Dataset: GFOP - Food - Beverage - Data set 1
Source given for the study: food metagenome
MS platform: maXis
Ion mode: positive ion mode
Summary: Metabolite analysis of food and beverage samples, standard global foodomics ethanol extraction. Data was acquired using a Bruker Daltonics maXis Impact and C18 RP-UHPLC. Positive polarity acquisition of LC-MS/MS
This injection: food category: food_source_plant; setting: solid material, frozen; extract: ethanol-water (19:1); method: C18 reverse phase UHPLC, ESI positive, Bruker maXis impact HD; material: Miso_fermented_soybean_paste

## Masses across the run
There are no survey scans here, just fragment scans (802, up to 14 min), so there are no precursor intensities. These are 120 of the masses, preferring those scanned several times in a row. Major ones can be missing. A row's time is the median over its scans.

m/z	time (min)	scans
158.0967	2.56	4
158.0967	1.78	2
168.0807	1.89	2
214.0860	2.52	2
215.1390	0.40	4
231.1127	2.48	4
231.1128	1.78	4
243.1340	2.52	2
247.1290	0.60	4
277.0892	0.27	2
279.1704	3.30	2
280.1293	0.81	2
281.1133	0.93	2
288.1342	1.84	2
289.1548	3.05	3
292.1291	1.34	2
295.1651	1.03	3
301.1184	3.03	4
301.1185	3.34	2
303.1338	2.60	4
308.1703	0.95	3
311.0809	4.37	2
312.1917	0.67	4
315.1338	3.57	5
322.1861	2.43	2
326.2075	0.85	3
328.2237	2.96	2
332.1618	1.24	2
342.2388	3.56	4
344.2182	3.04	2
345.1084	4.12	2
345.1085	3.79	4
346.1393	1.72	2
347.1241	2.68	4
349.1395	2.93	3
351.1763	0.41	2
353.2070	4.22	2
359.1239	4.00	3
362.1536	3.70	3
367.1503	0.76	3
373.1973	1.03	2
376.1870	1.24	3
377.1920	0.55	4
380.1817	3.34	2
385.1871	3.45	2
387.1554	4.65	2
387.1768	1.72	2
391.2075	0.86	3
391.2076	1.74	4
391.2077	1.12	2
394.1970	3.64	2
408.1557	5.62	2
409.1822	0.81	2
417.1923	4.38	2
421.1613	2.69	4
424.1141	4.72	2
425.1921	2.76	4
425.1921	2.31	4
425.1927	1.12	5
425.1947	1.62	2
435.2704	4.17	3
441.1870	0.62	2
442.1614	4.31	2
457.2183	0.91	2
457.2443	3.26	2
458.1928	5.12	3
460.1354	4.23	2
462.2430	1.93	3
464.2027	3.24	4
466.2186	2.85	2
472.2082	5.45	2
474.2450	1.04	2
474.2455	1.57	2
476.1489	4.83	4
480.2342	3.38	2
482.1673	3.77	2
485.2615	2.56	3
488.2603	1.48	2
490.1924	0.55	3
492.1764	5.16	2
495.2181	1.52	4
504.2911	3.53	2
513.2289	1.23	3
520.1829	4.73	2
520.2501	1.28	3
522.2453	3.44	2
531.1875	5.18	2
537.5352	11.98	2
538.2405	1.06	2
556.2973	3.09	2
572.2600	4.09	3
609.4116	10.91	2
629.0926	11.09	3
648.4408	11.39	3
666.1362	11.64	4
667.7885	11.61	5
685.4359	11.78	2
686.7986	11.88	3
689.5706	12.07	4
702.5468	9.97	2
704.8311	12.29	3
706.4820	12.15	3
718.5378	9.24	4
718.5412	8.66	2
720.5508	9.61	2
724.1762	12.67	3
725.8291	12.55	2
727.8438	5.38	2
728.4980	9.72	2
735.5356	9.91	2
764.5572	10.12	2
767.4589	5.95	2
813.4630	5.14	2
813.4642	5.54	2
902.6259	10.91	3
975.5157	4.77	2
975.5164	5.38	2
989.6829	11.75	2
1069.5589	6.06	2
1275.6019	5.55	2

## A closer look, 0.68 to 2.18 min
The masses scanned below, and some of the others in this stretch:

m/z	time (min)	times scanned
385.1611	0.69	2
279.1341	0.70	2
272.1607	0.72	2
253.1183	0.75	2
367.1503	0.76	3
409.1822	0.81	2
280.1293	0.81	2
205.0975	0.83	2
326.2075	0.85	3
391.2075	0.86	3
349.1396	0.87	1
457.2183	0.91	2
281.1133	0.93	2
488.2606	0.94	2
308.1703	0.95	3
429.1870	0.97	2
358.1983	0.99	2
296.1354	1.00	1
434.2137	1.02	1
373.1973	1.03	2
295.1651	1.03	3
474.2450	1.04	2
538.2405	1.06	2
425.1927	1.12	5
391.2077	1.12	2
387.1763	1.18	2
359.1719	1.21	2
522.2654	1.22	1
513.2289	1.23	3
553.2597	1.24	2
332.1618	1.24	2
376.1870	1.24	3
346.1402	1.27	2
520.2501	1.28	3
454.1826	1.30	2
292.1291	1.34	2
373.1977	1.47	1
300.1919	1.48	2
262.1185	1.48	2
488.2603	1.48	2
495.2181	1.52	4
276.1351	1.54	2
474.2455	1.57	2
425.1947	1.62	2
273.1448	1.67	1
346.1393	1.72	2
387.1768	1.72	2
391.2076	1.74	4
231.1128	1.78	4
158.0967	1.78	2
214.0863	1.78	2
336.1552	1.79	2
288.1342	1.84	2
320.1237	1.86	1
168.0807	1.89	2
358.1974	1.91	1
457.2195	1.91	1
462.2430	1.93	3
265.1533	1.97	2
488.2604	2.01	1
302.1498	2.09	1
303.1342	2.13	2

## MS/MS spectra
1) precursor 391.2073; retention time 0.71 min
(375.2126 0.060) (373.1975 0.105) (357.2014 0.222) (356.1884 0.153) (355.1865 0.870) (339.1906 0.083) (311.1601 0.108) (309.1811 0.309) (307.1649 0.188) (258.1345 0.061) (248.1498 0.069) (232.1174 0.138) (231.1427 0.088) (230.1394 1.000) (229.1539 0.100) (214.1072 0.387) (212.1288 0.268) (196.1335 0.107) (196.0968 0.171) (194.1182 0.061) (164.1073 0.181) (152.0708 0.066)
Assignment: C17H31N2O8+; most likely C17H30N2O8 as [M+H]+. No structure assigned. Class: Carboxylic acids and derivatives.
Peak assignments:
  152.0708 C8H10NO2+
  164.1073 C10H14NO+
  194.1182 C11H16NO2+
  196.0968 C10H14NO3+
  196.1335 C11H18NO2+
  212.1288 C11H18NO3+
  214.1072 C10H16NO4+
  230.1394 C11H20NO4+
  232.1174 C10H18NO5+
  248.1498 C11H22NO5+
  258.1345 C12H20NO5+
  307.1649 C16H23N2O4+
  309.1811 C16H25N2O4+
  311.1601 C15H23N2O5+
  355.1865 C17H27N2O6+ (loss of 2 H2O)
  373.1975 C17H29N2O7+ (loss of H2O)

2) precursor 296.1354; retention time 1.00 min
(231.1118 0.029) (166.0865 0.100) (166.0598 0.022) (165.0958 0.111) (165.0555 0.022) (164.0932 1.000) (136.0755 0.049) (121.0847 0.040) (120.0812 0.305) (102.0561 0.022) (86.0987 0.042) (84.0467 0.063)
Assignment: C12H18N5O4+; most likely C12H17N5O4 as [M+H]+. No structure assigned. Class: Purine nucleosides.
Peak assignments:
  120.0812 C8H10N+
  136.0755 C8H10NO+
  164.0932 C7H10N5+
  166.0865 C9H12NO2+
Ranked candidates for C12H17N5O4 [M+H]+:
  N6,N6-Dimethyladenosine, CN(C)c1ncnc2c1ncn2C1OC(CO)C(O)C1O, p=0.16
  n6-ethyladenosine, CCNc1ncnc2c1ncn2C1OC(CO)C(O)C1O, p=0.03
  other, p=0.81

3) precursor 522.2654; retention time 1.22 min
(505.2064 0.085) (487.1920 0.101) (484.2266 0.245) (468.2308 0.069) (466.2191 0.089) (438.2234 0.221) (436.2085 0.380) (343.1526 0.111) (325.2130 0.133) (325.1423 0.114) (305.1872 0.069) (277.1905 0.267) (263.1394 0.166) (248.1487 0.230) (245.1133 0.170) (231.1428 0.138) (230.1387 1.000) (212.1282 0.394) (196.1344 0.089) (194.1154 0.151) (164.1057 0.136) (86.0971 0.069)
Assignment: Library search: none. No formula scored well. Low-mass fragments fit 86.0971 C5H12N+.

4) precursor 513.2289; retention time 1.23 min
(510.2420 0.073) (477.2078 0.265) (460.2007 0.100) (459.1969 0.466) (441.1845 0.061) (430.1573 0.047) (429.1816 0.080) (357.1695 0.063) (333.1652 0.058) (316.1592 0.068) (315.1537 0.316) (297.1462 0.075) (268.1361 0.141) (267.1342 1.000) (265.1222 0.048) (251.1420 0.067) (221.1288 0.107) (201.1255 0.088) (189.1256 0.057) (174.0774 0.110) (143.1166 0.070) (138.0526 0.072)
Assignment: C20H37N2O13+; most likely C20H36N2O13 as [M+H]+. No structure assigned.
Peak assignments:
  221.1288 C12H17N2O2+
  265.1222 C18H17O2+
  267.1342 C13H19N2O4+
  333.1652 C14H25N2O7+
  430.1573 C15H28NO13+ (loss of C5H9N)
  459.1969 C20H31N2O10+ (loss of 3 H2O)
  477.2078 C20H33N2O11+ (loss of 2 H2O)

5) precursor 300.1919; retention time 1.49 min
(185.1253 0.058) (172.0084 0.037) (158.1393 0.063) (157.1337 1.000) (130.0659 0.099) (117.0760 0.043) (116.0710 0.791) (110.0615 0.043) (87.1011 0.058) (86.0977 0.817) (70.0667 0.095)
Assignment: Ion formula probably C14H26N3O4+. This spectrum alone may not be enough to confirm it.
Peak assignments:
  116.0710 C5H10NO2+
  130.0659 C9H8N+
  157.1337 C8H17N2O+

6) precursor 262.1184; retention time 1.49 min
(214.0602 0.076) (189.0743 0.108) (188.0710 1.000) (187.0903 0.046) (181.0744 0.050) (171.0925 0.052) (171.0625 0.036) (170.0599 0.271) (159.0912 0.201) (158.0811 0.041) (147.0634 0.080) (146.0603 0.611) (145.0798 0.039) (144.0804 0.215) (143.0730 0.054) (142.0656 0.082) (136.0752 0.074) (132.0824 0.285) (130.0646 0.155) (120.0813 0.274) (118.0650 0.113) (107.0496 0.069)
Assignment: Likely Glycyl-tryptophan, NCC(=O)NC(Cc1c[nH]c2ccccc12)C(=O)O or a close isomer (C13H15N3O3, [M+H]+). Class: Carboxylic acids and derivatives.
Peak assignments:
  107.0496 C7H7O+
  118.0650 C8H8N+
  120.0813 C8H10N+
  130.0646 C9H8N+
  136.0752 C8H10NO+
  142.0656 C10H8N+
  144.0804 C10H10N+
  146.0603 C9H8NO+
  158.0811 C7H12NO3+
  159.0912 C10H11N2+
  170.0599 C11H8NO+ (loss of C2H8N2O2)
  171.0925 C11H11N2+ (loss of C2H5NO3)
  188.0710 C11H10NO2+ (loss of C2H6N2O)

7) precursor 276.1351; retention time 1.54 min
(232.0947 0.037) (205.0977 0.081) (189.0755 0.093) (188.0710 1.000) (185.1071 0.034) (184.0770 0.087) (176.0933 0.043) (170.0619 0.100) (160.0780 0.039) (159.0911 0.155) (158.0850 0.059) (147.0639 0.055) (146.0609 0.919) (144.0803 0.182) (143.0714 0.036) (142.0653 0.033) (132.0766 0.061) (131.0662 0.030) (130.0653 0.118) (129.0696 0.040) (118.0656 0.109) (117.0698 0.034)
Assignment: Likely Alanyl-tryptophan, CC(N)C(=O)NC(Cc1c[nH]c2ccccc12)C(=O)O or a close isomer (C14H17N3O3, [M+H]+). Class: Carboxylic acids and derivatives.
Peak assignments:
  118.0656 C8H8N+
  130.0653 C9H8N+
  132.0766 C4H10N3O2+
  144.0803 C10H10N+
  146.0609 C9H8NO+
  159.0911 C10H11N2+
  188.0710 C11H10NO2+ (loss of C3H8N2O)
  205.0977 C11H13N2O2+ (loss of C3H5NO)

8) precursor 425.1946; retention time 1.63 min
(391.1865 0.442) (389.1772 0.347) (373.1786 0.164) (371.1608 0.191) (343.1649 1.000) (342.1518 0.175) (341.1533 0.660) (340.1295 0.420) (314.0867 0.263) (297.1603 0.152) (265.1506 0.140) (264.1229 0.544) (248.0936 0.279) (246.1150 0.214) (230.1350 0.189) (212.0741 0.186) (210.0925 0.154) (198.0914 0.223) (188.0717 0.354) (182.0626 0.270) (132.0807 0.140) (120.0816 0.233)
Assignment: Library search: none. No formula scored well. Low-mass fragments fit 132.0807 C9H10N+, 120.0816 C8H10N+. Often a marker: 120.0816 (phenylalanine immonium); isomers are possible.

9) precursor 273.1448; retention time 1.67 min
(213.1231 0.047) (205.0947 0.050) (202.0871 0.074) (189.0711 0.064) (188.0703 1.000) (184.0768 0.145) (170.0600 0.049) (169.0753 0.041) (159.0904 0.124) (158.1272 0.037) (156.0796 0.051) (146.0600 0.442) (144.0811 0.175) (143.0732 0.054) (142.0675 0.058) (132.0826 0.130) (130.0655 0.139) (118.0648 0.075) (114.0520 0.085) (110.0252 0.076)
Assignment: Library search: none. No formula scored well.

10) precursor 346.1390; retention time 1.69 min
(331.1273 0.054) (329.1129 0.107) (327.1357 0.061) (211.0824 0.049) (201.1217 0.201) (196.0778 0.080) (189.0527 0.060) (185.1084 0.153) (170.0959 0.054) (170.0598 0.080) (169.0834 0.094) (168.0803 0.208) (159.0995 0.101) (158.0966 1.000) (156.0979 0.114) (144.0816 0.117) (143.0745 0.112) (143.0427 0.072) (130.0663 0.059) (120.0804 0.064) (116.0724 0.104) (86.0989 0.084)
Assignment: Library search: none. No formula scored well. Precursor loses NH3 to 329.1129. Low-mass fragments fit 158.0966 C11H12N+, 144.0816 C10H10N+, 120.0804 C8H10N+.

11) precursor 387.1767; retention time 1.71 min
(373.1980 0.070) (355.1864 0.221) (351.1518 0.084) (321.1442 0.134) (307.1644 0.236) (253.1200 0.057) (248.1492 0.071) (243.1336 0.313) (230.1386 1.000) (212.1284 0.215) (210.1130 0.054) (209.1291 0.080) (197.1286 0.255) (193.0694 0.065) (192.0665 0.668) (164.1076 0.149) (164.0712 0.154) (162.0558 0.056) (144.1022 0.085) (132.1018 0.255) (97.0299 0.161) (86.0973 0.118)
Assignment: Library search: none. Candidate ion formulas, none certain: C17H27N2O8+ 0.45. Low-mass fragments fit 164.1076 C10H14NO+, 144.1022 C7H14NO2+, 86.0973 C5H12N+.

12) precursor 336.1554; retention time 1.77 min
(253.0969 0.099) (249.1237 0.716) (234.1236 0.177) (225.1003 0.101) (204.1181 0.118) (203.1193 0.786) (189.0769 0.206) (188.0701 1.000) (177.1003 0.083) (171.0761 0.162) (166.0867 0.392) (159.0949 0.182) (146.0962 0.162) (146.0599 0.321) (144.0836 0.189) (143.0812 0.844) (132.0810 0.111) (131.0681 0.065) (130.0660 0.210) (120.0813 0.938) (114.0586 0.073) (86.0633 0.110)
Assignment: C16H22N3O5+; most likely C16H21N3O5 as [M+H]+. No structure assigned.
Peak assignments:
  120.0813 C8H10N+
  130.0660 C9H8N+
  132.0810 C9H10N+
  143.0812 C6H11N2O2+
  146.0599 C9H8NO+
  146.0962 C10H12N+
  166.0867 C9H12NO2+
  171.0761 C7H11N2O3+
  188.0701 C11H10NO2+
  189.0769 C8H13O5+
  225.1003 C11H15NO4+•
  234.1236 C12H16N3O2+
  249.1237 C13H17N2O3+ (loss of C3H5NO2)
  253.0969 C15H13N2O2+
Ranked candidates for C16H21N3O5 [M+H]+:
  CC=C(NC(=O)C(N)CO)C(=O)NC(Cc1ccccc1)C(=O)O (in silico), p=0.10
  other, p=0.90

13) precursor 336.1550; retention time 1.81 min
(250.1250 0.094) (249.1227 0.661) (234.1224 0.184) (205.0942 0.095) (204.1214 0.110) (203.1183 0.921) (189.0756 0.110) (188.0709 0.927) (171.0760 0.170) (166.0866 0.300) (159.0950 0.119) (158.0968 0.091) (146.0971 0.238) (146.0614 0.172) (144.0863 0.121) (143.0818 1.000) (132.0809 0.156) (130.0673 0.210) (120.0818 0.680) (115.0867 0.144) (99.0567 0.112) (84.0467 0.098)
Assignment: C16H22N3O5+; most likely C16H21N3O5 as [M+H]+. No structure assigned.
Peak assignments:
  115.0867 C5H11N2O+
  120.0818 C8H10N+
  132.0809 C9H10N+
  143.0818 C6H11N2O2+
  146.0971 C10H12N+
  158.0968 C11H12N+
  166.0866 C9H12NO2+
  171.0760 C7H11N2O3+
  188.0709 C11H10NO2+
  203.1183 C12H15N2O+
  249.1227 C13H17N2O3+ (loss of C3H5NO2)
Ranked candidates for C16H21N3O5 [M+H]+:
  CC=C(NC(=O)C(N)CO)C(=O)NC(Cc1ccccc1)C(=O)O (in silico), p=0.10
  other, p=0.90

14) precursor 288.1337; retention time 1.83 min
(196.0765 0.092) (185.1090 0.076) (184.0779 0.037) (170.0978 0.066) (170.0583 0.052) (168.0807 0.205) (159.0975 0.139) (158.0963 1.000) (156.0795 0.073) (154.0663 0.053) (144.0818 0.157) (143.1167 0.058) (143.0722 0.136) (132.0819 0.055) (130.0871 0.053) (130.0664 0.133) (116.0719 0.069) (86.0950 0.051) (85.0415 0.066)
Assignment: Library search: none. Candidate ion formulas, none certain: C15H18N3O3+ 0.13. Low-mass fragments fit 158.0963 C11H12N+, 130.0871 C6H12NO2+.

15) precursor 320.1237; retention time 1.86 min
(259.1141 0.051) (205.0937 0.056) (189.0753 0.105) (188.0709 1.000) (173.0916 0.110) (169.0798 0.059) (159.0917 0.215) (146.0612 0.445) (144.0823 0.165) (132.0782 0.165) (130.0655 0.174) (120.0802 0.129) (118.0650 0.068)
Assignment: [M+H]+ of C15H17N3O5; a weak lead is aspartyltryptophan, NC(CC(=O)O)C(=O)NC(Cc1c[nH]c2ccccc12)C(=O)O or something close to it. Class: Carboxylic acids and derivatives.
Peak assignments:
  118.0650 C8H8N+
  120.0802 C8H10N+
  130.0655 C9H8N+
  146.0612 C9H8NO+
  159.0917 C10H11N2+
  173.0916 C7H13N2O3+
  188.0709 C11H10NO2+

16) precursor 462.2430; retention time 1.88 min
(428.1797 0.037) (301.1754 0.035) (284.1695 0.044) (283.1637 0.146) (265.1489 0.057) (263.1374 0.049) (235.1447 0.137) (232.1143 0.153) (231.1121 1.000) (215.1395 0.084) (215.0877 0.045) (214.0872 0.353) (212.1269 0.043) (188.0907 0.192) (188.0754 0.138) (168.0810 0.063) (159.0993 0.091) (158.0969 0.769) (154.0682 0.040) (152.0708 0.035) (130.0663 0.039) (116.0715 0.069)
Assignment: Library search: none. No formula scored well. Low-mass fragments fit 158.0969 C11H12N+, 116.0715 C5H10NO2+.

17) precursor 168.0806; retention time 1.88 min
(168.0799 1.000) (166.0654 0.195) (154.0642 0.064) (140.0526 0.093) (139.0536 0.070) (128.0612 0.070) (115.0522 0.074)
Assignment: Ion formula probably C12H10N+. This scan alone may not settle the call.

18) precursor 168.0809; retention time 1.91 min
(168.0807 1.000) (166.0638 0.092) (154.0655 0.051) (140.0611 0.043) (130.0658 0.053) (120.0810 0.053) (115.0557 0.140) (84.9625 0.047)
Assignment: Ion formula probably C12H10N+.

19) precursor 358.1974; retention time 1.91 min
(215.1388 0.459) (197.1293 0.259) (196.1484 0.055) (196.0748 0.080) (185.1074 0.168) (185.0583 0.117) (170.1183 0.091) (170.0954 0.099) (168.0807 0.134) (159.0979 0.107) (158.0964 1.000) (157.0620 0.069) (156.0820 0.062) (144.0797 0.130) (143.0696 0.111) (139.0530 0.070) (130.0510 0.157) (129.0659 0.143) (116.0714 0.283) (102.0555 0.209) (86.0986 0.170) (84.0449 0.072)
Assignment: Ion formula probably C16H28N3O6+. This spectrum alone may not be enough to confirm it.
Peak assignments:
  84.0449 C4H6NO+
  102.0555 C4H8NO2+
  116.0714 C5H10NO2+
  129.0659 C5H9N2O2+
  130.0510 C5H8NO3+
  143.0696 C7H11O3+
  156.0820 C11H10N+
  157.0620 C6H9N2O3+
  158.0964 C11H12N+
  168.0807 C12H10N+
  170.1183 C9H16NO2+
  185.0583 C10H7N3O+•
  185.1074 C12H13N2+
  197.1293 C10H17N2O2+
  215.1388 C10H19N2O3+

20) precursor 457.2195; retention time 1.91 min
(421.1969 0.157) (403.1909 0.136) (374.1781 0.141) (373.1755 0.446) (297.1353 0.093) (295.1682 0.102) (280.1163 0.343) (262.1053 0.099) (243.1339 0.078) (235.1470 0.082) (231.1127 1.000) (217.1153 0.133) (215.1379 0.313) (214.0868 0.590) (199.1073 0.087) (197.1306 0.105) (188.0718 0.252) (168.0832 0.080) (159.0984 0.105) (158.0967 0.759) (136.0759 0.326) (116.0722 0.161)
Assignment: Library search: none. No formula scored well. Precursor loses C6H10O5 to 295.1682. Low-mass fragments fit 158.0967 C11H12N+, 136.0759 C8H10NO+. Often a marker: 136.0759 (tyrosine immonium); isomers are possible.

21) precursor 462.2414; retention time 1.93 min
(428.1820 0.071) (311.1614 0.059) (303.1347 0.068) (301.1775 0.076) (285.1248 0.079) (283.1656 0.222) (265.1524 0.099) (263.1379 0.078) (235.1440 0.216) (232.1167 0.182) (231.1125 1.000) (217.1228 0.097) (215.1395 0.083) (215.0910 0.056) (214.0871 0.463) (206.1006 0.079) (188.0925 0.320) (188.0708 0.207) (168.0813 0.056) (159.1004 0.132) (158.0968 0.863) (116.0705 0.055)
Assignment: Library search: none. No formula scored well. Low-mass fragments fit 158.0968 C11H12N+, 116.0705 C5H10NO2+.

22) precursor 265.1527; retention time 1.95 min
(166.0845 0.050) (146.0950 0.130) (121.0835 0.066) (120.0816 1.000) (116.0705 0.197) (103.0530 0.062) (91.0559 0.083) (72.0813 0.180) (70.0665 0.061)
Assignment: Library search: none. No formula scored well. Low-mass fragments fit 116.0705 C5H10NO2+, 72.0813 C4H10N+.

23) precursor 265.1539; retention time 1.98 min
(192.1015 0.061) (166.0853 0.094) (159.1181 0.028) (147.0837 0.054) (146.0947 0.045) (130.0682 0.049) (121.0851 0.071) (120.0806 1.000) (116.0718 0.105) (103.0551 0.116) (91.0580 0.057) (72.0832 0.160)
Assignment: [M+H]+ of C14H20N2O3; a weak lead is Phenamide, CC(C)(N)CC(=O)NC(Cc1ccccc1)C(=O)O or something close to it. Class: Carboxylic acids and derivatives. This scan alone may not settle the call.
Peak assignments:
  103.0551 C8H7+
  120.0806 C8H10N+
  192.1015 C11H14NO2+ (loss of C3H7NO)

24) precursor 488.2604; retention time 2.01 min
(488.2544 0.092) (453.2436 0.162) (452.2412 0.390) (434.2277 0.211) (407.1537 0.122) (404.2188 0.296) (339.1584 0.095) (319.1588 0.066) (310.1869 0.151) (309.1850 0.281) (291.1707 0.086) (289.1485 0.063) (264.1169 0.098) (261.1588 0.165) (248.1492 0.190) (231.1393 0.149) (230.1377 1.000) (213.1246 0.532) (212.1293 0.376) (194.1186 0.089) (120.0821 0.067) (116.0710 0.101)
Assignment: C22H38N3O9+; most likely C22H37N3O9 as [M+H]+. No structure assigned.
Peak assignments:
  116.0710 C5H10NO2+
  194.1186 C11H16NO2+
  212.1293 C11H18NO3+
  213.1246 C10H17N2O3+
  248.1492 C11H22NO5+
  291.1707 C16H23N2O3+
  309.1850 C21H25O2+
  310.1869 C13H28NO7+
  404.2188 C21H30N3O5+
  434.2277 C22H32N3O6+ (loss of 3 H2O)
  452.2412 C22H34N3O7+ (loss of 2 H2O)
Ranked candidates for C22H37N3O9 [M+H]+:
  CC(C)CC(NCC(=O)C(O)C(O)C(O)CO)C(=O)N1CCCC1C(=O)N1CCCC1C(=O)O (in silico), p=0.09
  CCC(C)C(NCC(=O)C(O)C(O)C(O)CO)C(=O)N1CCCC1C(=O)N1CCCC1C(=O)O (in silico), p=0.05
  other, p=0.86

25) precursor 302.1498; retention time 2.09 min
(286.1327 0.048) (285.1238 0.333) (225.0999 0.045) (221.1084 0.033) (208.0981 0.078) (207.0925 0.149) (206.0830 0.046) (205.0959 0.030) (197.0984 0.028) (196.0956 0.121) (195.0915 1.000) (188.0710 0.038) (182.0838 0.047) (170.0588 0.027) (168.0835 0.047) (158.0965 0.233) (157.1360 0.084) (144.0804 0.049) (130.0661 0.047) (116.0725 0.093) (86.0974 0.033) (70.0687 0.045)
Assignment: C16H20N3O3+; most likely C16H19N3O3 as [M+H]+. No structure assigned. Class: Harmala alkaloids. This scan alone may not settle the call.
Peak assignments:
  130.0661 C9H8N+
  144.0804 C10H10N+
  158.0965 C11H12N+
  195.0915 C13H11N2+
  207.0925 C14H11N2+
  285.1238 C16H17N2O3+ (loss of NH3)
Ranked candidates for C16H19N3O3 [M+H]+:
  CC(NC(=O)C1Cc2c([nH]c3ccccc23)C(C)N1)C(=O)O (in silico), p=0.17
  other, p=0.83

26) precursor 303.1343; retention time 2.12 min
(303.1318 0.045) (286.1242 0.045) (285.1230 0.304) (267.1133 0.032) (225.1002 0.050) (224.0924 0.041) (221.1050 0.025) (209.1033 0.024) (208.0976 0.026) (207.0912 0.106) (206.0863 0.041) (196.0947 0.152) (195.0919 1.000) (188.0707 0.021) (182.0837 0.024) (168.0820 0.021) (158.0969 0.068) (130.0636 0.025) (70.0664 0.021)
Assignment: [M+H]+ of C16H18N2O4; best candidate, uncertain: Aspergillspin B, OCC(O)C(O)CC(O)c1nccc2c1[nH]c1ccccc12. Class: Harmala alkaloids.
Peak assignments:
  158.0969 C11H12N+
  195.0919 C13H11N2+
  207.0912 C14H11N2+
  224.0924 C11H14NO4+ (loss of C5H5N)
  285.1230 C16H17N2O3+ (loss of H2O)
  303.1318 C16H19N2O4+ precursor
Ranked candidates for C16H18N2O4 [M+H]+:
  Aspergillspin B, OCC(O)C(O)CC(O)c1nccc2c1[nH]c1ccccc12, p=0.62
  other, p=0.38

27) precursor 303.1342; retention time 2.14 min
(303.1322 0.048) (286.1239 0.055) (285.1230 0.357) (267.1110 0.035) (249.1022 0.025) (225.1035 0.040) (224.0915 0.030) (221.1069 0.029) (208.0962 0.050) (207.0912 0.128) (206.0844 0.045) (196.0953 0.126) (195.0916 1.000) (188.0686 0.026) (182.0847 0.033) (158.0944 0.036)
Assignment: [M+H]+ of C16H18N2O4; best candidate, uncertain: Aspergillspin B, OCC(O)C(O)CC(O)c1nccc2c1[nH]c1ccccc12. Class: Harmala alkaloids.
Peak assignments:
  195.0916 C13H11N2+
  207.0912 C14H11N2+
  225.1035 C14H13N2O+ (loss of C2H6O3)
  285.1230 C16H17N2O3+ (loss of H2O)
  303.1322 C16H19N2O4+ precursor
Ranked candidates for C16H18N2O4 [M+H]+:
  Aspergillspin B, OCC(O)C(O)CC(O)c1nccc2c1[nH]c1ccccc12, p=0.63
  other, p=0.37

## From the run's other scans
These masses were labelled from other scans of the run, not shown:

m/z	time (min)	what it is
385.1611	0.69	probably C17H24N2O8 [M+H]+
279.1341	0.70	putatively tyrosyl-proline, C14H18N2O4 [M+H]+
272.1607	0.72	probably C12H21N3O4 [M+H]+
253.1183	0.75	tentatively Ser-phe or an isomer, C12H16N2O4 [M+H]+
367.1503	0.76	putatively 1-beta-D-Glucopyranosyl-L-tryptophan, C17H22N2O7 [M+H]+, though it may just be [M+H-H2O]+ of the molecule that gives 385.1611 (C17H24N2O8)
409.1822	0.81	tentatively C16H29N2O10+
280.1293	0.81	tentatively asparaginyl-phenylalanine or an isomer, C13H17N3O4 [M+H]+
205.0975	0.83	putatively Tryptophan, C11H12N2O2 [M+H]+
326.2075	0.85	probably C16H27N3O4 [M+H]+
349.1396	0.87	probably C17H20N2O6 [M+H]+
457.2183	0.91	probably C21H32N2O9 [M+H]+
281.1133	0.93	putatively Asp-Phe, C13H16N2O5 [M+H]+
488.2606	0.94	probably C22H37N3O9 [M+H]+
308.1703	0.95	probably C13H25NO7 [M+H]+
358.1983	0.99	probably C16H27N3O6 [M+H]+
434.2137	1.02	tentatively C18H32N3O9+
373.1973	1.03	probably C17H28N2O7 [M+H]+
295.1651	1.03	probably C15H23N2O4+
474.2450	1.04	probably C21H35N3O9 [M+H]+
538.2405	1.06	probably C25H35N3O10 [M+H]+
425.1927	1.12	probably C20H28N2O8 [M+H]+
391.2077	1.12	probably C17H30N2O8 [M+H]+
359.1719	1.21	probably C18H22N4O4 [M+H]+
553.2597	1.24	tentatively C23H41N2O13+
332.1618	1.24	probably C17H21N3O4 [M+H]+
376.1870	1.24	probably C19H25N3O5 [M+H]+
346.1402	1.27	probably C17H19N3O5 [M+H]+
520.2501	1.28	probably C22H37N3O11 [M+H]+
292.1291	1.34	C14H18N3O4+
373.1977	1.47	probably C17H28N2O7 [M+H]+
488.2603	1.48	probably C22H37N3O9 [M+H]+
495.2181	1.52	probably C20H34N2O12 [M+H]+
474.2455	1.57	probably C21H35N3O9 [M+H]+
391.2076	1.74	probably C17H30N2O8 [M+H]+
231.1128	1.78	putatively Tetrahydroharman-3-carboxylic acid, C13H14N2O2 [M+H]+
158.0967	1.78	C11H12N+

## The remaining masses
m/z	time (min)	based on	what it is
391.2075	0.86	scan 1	probably C17H30N2O8 [M+H]+
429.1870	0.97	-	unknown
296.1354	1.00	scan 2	probably C12H17N5O4 [M+H]+
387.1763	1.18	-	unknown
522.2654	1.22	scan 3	unknown
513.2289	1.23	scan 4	probably C20H36N2O13 [M+H]+
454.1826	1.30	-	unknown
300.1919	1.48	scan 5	tentatively C14H26N3O4+
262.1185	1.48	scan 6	likely Glycyl-tryptophan or an isomer, C13H15N3O3 [M+H]+
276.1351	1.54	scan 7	likely Alanyl-tryptophan or an isomer, C14H17N3O3 [M+H]+
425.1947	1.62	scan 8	unknown
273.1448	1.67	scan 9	unknown
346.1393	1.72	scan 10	unknown
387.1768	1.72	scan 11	unknown
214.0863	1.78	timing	probably [M+H-NH3]+ of the molecule that gives 231.1128 (putatively Tetrahydroharman-3-carboxylic acid)
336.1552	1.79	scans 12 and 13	probably C16H21N3O5 [M+H]+
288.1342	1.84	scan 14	unknown
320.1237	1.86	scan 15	tentatively aspartyltryptophan or an isomer, C15H17N3O5 [M+H]+
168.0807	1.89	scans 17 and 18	tentatively C12H10N+
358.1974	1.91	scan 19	tentatively C16H28N3O6+
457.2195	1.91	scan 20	unknown
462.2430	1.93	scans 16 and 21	unknown
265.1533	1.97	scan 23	tentatively Phenamide or an isomer, C14H20N2O3 [M+H]+
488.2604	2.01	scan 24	probably C22H37N3O9 [M+H]+
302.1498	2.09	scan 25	probably C16H19N3O3 [M+H]+
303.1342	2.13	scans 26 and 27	tentatively Aspergillspin B, C16H18N2O4 [M+H]+

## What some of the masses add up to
- At 1.78 min, 2 masses probably come from one molecule, putatively Tetrahydroharman-3-carboxylic acid (C13H14N2O2): 231.1128 [M+H]+ and 214.0863 [M+H-NH3]+.